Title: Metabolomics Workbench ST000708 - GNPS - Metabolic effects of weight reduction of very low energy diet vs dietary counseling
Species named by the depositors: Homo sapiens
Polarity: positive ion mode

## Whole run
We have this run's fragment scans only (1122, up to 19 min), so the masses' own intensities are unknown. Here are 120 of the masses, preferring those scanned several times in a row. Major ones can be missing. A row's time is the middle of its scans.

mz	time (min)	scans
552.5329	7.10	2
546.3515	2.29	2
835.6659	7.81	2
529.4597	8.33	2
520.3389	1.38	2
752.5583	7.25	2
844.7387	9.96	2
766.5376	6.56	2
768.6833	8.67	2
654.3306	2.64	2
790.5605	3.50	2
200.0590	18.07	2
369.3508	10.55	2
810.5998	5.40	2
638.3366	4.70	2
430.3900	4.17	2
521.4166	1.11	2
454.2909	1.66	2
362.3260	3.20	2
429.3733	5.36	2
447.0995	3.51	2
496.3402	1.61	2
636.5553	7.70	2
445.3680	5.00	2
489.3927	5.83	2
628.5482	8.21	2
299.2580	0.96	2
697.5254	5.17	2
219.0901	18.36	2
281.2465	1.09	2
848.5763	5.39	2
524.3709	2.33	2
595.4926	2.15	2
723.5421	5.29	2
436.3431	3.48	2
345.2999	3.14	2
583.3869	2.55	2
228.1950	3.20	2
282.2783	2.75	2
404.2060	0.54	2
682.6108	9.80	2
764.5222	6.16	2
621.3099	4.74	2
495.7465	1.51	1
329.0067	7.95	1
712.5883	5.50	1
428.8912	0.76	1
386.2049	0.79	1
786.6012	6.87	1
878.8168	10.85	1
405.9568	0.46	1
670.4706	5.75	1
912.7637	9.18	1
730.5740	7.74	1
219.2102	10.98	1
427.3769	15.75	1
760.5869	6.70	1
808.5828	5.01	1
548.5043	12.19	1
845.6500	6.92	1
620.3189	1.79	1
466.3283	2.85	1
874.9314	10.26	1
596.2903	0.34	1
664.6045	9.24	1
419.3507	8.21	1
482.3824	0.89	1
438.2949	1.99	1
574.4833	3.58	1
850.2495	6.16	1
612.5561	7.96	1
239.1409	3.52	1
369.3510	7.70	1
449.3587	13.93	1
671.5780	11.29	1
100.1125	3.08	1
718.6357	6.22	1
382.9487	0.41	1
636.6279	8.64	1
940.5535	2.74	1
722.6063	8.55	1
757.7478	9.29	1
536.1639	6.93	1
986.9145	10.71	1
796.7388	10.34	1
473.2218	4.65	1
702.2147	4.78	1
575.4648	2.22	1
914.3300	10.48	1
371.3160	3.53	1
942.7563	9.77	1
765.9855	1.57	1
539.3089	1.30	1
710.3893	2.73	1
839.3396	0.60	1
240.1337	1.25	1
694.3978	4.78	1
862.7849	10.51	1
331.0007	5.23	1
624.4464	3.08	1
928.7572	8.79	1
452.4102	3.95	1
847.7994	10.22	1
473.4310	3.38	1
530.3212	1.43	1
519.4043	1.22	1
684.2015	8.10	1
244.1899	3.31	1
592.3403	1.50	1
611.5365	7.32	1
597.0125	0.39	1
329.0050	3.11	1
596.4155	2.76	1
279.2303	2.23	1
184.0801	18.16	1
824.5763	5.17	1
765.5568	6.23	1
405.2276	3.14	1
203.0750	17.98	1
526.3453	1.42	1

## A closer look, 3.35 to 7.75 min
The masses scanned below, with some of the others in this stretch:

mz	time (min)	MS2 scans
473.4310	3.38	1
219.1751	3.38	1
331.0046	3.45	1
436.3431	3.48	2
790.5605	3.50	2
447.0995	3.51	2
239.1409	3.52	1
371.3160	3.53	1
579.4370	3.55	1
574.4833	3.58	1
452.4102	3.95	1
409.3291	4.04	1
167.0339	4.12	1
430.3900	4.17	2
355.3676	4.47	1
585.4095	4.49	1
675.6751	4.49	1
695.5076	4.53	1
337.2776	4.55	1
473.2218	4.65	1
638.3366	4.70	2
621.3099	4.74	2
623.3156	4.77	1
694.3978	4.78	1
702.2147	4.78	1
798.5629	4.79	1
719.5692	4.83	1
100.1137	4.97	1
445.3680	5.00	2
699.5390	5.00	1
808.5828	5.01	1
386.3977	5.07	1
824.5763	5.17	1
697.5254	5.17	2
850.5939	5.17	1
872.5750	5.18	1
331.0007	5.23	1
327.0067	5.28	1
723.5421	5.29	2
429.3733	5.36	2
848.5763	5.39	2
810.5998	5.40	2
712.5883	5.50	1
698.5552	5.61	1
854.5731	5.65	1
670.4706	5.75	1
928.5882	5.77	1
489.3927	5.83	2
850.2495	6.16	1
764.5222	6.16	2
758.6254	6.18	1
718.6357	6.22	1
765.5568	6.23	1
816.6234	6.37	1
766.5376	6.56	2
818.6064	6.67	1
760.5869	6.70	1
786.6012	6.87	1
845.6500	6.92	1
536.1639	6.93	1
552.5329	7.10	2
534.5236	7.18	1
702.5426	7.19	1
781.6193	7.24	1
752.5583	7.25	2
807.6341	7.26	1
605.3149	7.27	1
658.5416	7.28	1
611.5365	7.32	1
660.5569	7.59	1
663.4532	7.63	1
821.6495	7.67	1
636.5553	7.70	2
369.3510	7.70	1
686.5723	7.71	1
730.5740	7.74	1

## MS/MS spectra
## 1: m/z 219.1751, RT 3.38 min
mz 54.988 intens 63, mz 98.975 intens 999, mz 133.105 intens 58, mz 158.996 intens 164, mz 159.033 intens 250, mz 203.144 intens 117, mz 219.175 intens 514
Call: Best ion formula, uncertain: C15H23O+. This scan alone may not settle the call. Some main peaks are unassigned, so the spectrum may be mixed.

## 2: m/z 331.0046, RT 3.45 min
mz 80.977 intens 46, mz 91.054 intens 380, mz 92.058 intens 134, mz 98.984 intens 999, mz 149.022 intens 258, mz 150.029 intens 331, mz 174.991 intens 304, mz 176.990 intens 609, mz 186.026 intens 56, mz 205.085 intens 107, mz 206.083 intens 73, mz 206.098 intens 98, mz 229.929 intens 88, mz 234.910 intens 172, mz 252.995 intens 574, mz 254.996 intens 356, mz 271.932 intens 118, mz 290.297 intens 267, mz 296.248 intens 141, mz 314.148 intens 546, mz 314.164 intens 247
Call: Mass differences fit C3H9N to 271.932. Low-mass fragments fit 91.054 C7H7+.

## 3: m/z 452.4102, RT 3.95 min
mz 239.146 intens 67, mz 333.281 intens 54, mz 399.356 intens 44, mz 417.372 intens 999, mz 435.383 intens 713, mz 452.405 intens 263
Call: Tentative formulas, best first: C28H54NO3+, score 0.93. Assuming C28H54NO3+: peaks explained: 435.383 C28H51O3+, 417.372 C28H49O2+. Mass differences fit NH3 to 435.383, H2O + NH3 to 417.372.

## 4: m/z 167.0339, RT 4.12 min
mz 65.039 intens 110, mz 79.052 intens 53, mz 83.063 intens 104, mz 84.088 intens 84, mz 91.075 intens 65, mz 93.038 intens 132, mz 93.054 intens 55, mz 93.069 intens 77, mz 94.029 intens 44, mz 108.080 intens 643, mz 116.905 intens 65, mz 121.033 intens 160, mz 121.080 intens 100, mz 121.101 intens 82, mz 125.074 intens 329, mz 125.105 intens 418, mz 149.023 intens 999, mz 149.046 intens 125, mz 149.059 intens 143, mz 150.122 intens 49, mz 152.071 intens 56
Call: Best ion formula, uncertain: C8H7O4+.

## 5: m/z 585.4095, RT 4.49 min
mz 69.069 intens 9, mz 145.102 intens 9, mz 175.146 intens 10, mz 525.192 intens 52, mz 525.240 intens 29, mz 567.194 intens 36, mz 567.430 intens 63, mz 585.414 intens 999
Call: Low-mass fragments fit 145.102 C11H13+, 69.069 C5H9+.

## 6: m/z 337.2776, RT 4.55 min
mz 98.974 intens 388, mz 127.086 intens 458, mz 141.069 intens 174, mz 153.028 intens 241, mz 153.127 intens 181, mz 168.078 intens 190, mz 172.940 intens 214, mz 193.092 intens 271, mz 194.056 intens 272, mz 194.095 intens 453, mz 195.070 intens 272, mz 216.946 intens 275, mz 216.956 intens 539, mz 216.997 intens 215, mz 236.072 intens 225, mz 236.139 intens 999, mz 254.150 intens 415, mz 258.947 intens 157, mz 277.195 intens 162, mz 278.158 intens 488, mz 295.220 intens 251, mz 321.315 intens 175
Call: Not annotated.

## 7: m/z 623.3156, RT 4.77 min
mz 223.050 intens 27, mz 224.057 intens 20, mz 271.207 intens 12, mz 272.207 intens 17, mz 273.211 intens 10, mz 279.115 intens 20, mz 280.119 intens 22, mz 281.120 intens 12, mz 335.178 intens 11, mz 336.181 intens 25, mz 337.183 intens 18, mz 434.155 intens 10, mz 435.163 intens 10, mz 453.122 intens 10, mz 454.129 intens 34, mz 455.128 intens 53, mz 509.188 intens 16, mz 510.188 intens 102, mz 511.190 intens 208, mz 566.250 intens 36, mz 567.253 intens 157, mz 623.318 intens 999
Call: Best ion formula, uncertain: C33H51O7P2+. What was isolated is the M+2 isotope of that ion.

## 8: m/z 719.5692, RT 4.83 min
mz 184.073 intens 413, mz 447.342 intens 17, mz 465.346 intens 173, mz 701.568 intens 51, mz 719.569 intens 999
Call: Likely formula C39H79N2O7P ([M+H]+, ion C39H80N2O7P+).
Peak assignments: 719.569 precursor; 465.346 C23H50N2O5P+; 184.073 C5H15NO4P+

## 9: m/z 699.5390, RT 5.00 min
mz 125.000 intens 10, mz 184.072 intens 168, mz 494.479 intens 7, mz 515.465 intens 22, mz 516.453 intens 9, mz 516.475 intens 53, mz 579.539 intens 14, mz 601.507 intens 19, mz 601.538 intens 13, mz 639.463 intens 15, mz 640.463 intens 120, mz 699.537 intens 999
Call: Best ion formula, uncertain: C39H76N2O6P+.

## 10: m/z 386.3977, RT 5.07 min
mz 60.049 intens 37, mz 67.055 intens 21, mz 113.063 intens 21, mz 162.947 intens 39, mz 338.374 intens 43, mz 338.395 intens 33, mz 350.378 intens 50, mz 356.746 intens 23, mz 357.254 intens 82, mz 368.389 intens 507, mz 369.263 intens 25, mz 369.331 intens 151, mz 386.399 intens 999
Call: Tentative formulas, best first: C24H52NO2+, score 0.62. Top candidate: [M+H]+ of C24H51NO2. Assuming C24H52NO2+: peaks explained: 368.389 C24H50NO+, 350.378 C24H48N+, 67.055 C5H7+.

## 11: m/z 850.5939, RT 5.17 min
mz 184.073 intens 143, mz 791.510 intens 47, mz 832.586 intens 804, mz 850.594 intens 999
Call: Likely the lipid PC 40:6;O (C48H84NO9P, [M+H]+).
Peak assignments: 850.594 precursor; 832.586 C48H83NO8P+ (loss of H2O); 184.073 C5H15NO4P+

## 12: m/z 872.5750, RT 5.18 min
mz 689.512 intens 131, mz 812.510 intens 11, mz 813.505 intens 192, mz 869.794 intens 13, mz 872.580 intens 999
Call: Appears at about the same time as scan 11, and the two masses fit one molecule, C48H84NO9P, as [M+H]+ there and [M+Na]+ here. Likely the lipid PC 40:6;O (C48H84NO9P, [M+Na]+).
Peak assignments: 872.580 precursor; 813.505 C45H75NaO9P+ (loss of C3H9N)

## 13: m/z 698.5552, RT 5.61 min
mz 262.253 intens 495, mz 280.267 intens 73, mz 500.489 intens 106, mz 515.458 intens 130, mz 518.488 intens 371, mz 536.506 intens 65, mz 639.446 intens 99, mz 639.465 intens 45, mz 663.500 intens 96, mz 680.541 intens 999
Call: A weak lead: HexCer 34:2;O2, C40H75NO8, [M+H]+.
Peak assignments: 680.541 C40H74NO7+ (loss of H2O); 536.506 C34H66NO3+ (loss of C6H10O5); 262.253 C18H32N+

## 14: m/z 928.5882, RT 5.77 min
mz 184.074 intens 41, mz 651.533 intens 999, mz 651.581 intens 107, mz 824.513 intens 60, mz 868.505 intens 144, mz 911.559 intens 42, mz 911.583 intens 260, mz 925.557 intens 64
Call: Ion formula C49H87NO13P+; adduct and structure open. Likely class: Glycerophospholipids. This scan alone may not settle the call.
Peak assignments: 911.583 C49H86NO12P+•; 911.559 C49H84O13P+ (loss of NH3); 868.505 C46H77O13P+•; 184.074 C5H15NO4P+

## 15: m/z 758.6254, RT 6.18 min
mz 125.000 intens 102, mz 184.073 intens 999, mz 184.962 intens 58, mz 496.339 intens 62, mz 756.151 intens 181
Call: Best ion formula, uncertain: C43H86N2O6P+. What was isolated is the M+1 isotope of that ion.

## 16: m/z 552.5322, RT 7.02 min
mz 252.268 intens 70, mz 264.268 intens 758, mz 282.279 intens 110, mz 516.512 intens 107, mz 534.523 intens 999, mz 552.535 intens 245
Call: Fragments are those of a ceramide. Mass fits Cer 18:1;O2/17:0, C35H69NO3, as [M+H]+.
Peak assignments: 552.535 precursor; 534.523 C35H68NO2+ (loss of H2O); 516.512 C35H66NO+ (loss of 2 H2O); 282.279 C18H36NO+; 264.268 C18H34N+; 252.268 C17H34N+

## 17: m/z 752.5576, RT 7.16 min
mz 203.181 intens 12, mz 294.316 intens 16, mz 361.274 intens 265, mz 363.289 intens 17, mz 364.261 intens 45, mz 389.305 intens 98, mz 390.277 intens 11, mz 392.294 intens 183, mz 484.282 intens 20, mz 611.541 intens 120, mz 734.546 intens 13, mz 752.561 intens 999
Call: Lipid PE O-38:5 (C43H78NO7P, [M+H]+); chains and positions are not fixed.
Peak assignments: 752.561 precursor; 734.546 C43H77NO6P+ (loss of H2O); 611.541 C41H71O3+ (loss of C2H8NO4P); 484.282 C25H43NO6P+; 389.305 C25H41O3+; 363.289 C23H39O3+; 361.274 C23H37O3+; 294.316 C20H40N+

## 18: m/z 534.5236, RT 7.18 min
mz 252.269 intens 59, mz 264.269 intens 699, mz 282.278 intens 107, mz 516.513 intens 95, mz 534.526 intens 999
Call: Comes out with scan 16, and together they fit one molecule, C35H69NO3, as [M+H]+ there and [M+H-H2O]+ here. The ion is then C35H68NO2+.
Peak assignments: 534.526 precursor; 516.513 C35H66NO+ (loss of H2O); 282.278 C18H36NO+; 264.269 C18H34N+; 252.269 C17H34N+

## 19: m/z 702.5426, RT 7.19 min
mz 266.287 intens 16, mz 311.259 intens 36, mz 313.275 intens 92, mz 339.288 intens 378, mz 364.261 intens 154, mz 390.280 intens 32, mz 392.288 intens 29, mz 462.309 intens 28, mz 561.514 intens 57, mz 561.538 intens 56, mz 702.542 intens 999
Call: Likely formula C39H76NO7P ([M+H]+, ion C39H77NO7P+).
Peak assignments: 702.542 precursor; 561.538 C34H74O3P+ (loss of C5H3NO4); 339.288 C21H39O3+; 313.275 C19H37O3+; 311.259 C19H35O3+

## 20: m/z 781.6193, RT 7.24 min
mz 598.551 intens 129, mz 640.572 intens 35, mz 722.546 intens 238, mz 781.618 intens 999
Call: Likely formula C43H87N2O6P ([M+Na]+, ion C43H87N2NaO6P+).
Peak assignments: 781.618 precursor; 722.546 C40H78NNaO6P+ (loss of C3H9N); 640.572 C37H80NNaO3P+ (loss of C6H7NO3)

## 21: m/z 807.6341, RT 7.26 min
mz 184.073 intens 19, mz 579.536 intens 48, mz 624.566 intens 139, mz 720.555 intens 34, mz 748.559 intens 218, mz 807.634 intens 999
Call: Lipid SM 40:2;O2 (C45H89N2O6P, [M+Na]+); chains and positions are not fixed.
Peak assignments: 807.634 precursor; 748.559 C42H80NNaO6P+ (loss of C3H9N)

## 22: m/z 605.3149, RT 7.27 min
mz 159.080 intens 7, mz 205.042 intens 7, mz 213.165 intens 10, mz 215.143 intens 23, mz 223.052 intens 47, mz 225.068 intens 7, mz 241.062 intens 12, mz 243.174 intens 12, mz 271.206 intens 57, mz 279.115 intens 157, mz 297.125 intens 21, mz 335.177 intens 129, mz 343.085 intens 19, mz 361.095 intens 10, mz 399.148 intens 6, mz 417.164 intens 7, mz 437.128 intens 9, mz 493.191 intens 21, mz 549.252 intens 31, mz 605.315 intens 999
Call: Putatively Bis (2,4-di-tert-butylphenyl) pentaerythritol diphosphite (C33H50O6P2, [M+H]+): CC(C)(C)c1ccc(OP2OCC3(CO2)COP(Oc2ccc(C(C)(C)C)cc2C(C)(C)C)OC3)c(C(C)(C)C)c1.
Peak assignments: 605.315 precursor; 271.206 C19H27O+; 243.174 C17H23O+; 223.052 C11H12O3P+; 215.143 C15H19O+; 213.165 C16H21+; 159.080 C11H11O+

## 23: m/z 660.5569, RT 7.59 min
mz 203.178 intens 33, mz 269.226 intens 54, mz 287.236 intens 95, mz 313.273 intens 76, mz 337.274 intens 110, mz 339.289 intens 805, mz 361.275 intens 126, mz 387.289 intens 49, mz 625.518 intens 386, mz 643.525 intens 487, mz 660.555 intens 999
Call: Fragments are those of a diacylglycerol. Mass fits DG 38:5, C41H70O5, as [M+NH4]+.
Peak assignments: 660.555 precursor; 643.525 C41H71O5+ (loss of NH3); 625.518 C41H69O4+ (loss of H2O + NH3); 387.289 C25H39O3+; 339.289 C21H39O3+; 337.274 C21H37O3+; 313.273 C19H37O3+; 287.236 C20H31O+; 269.226 C20H29+; 203.178 C15H23+

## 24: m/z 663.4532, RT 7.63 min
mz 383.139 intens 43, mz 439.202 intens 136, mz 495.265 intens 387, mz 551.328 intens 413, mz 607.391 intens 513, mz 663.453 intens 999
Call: [M+H]+, C42H63O4P, CC(C)(C)c1ccc(OP(=O)(Oc2ccc(C(C)(C)C)cc2C(C)(C)C)Oc2ccc(C(C)(C)C)cc2C(C)(C)C)c(C(C)(C)C)c1, Tris(2,4-di-tert-butylphenyl)phosphate [level 2].
Peak assignments: 663.453 precursor; 607.391 C38H56O4P+ (loss of C4H8); 551.328 C34H48O4P+ (loss of C8H16); 495.265 C30H40O4P+ (loss of C12H24); 439.202 C26H32O4P+; 383.139 C22H24O4P+

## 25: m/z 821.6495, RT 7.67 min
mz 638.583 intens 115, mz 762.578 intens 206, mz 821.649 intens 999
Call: Likely formula C46H91N2O6P ([M+Na]+, ion C46H91N2NaO6P+). Likely class: Sphingolipids.
Peak assignments: 821.649 precursor; 762.578 C43H82NNaO6P+ (loss of C3H9N)

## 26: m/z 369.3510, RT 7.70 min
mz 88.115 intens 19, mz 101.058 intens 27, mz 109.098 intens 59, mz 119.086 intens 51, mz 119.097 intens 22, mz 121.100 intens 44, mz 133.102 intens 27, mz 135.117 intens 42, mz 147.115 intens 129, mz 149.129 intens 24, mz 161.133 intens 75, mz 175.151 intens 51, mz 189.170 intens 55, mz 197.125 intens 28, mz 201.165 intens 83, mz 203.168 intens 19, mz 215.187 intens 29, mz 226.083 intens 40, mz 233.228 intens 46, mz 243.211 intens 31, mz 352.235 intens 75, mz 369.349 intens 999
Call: Ion formula C27H45+; adduct and structure open. This scan alone may not settle the call.

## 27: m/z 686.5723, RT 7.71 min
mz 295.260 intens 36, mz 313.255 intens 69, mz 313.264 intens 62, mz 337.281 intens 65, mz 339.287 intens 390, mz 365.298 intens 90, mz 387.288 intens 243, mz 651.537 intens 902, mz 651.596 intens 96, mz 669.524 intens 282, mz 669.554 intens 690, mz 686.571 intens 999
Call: Fragments are those of a diacylglycerol. Mass fits DG 18:1_22:5, C43H72O5, as [M+NH4]+.
Peak assignments: 686.571 precursor; 651.537 C43H71O4+ (loss of H2O + NH3); 387.288 C25H39O3+; 339.287 C21H39O3+; 313.255 C22H33O+

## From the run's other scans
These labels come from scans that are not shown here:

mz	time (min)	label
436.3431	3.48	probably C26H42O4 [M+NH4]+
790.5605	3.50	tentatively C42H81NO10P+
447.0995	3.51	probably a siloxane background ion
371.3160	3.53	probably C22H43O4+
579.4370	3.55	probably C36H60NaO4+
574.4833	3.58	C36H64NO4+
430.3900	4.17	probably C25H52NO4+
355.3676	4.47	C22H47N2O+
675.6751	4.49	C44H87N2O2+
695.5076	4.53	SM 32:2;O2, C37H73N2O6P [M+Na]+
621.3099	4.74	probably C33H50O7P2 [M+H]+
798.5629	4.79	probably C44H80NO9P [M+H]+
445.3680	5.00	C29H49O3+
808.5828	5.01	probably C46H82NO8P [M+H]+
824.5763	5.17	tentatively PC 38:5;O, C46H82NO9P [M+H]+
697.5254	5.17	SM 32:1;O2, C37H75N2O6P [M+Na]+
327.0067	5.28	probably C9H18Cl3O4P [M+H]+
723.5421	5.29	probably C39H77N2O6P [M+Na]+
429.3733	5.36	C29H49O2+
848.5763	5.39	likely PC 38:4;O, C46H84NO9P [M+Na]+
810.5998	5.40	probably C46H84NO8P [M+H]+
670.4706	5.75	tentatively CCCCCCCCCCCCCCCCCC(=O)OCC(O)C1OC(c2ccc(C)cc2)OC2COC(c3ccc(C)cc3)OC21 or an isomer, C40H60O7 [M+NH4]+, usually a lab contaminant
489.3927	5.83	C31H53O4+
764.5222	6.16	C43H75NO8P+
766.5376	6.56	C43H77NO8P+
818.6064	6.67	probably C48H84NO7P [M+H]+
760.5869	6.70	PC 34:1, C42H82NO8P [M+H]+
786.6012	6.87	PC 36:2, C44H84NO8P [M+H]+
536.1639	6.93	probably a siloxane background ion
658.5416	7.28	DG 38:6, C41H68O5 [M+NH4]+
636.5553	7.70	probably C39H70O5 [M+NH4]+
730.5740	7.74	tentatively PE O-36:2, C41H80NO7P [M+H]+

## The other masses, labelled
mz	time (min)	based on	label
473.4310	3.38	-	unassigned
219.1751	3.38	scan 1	tentatively C15H23O+ (the spectrum may be mixed)
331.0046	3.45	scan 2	unassigned
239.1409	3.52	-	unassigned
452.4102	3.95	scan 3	unassigned
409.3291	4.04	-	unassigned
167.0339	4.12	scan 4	tentatively C8H7O4+
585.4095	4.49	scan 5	unassigned
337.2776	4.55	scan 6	unassigned
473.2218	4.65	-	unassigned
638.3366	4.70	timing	probably [M+NH4]+ of the molecule that gives 621.3099 (C33H50O7P2)
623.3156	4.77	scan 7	perhaps an isotope peak of C33H51O7P2+
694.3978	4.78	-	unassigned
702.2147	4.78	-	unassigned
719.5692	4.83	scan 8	probably C39H79N2O7P [M+H]+
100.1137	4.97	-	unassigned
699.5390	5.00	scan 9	tentatively C39H76N2O6P+
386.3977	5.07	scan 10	unassigned
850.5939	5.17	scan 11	likely PC 40:6;O, C48H84NO9P [M+H]+
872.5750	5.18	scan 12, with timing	probably [M+Na]+ of the molecule that gives 850.5939 (likely PC 40:6;O)
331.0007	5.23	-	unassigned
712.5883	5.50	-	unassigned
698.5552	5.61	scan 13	tentatively HexCer 34:2;O2, C40H75NO8 [M+H]+
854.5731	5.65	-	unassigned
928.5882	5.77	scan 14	probably C49H87NO13P+
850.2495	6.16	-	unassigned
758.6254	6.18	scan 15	perhaps an isotope peak of C43H86N2O6P+
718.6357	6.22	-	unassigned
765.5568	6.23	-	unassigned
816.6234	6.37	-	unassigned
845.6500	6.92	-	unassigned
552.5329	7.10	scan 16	Cer 18:1;O2/17:0, C35H69NO3 [M+H]+
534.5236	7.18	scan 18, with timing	probably [M+H-H2O]+ of the molecule that gives 552.5329 (Cer 18:1;O2/17:0)
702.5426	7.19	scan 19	probably C39H76NO7P [M+H]+
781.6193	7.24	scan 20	probably C43H87N2O6P [M+Na]+
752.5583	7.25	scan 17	PE O-38:5, C43H78NO7P [M+H]+
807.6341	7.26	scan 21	SM 40:2;O2, C45H89N2O6P [M+Na]+
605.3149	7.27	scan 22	putatively Bis (2,4-di-tert-butylphenyl) pentaerythritol diphosphite, C33H50O6P2 [M+H]+, usually a lab contaminant
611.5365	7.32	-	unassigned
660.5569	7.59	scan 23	DG 38:5, C41H70O5 [M+NH4]+
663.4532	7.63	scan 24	putatively Tris(2,4-di-tert-butylphenyl)phosphate, C42H63O4P [M+H]+, usually a lab contaminant
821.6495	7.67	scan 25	probably C46H91N2O6P [M+Na]+
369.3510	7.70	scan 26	probably C27H45+
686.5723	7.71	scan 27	DG 18:1_22:5, C43H72O5 [M+NH4]+

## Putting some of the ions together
- At 4.74 min, 2 masses probably come from one molecule, C33H50O7P2: 621.3099 [M+H]+ and 638.3366 [M+NH4]+.
- At 5.17 min, 2 masses probably come from one molecule, likely PC 40:6;O (C48H84NO9P): 850.5939 [M+H]+ and 872.5750 [M+Na]+.
- At 7.10 min, 2 masses probably come from one molecule, Cer 18:1;O2/17:0 (C35H69NO3): 552.5329 [M+H]+ and 534.5236 [M+H-H2O]+.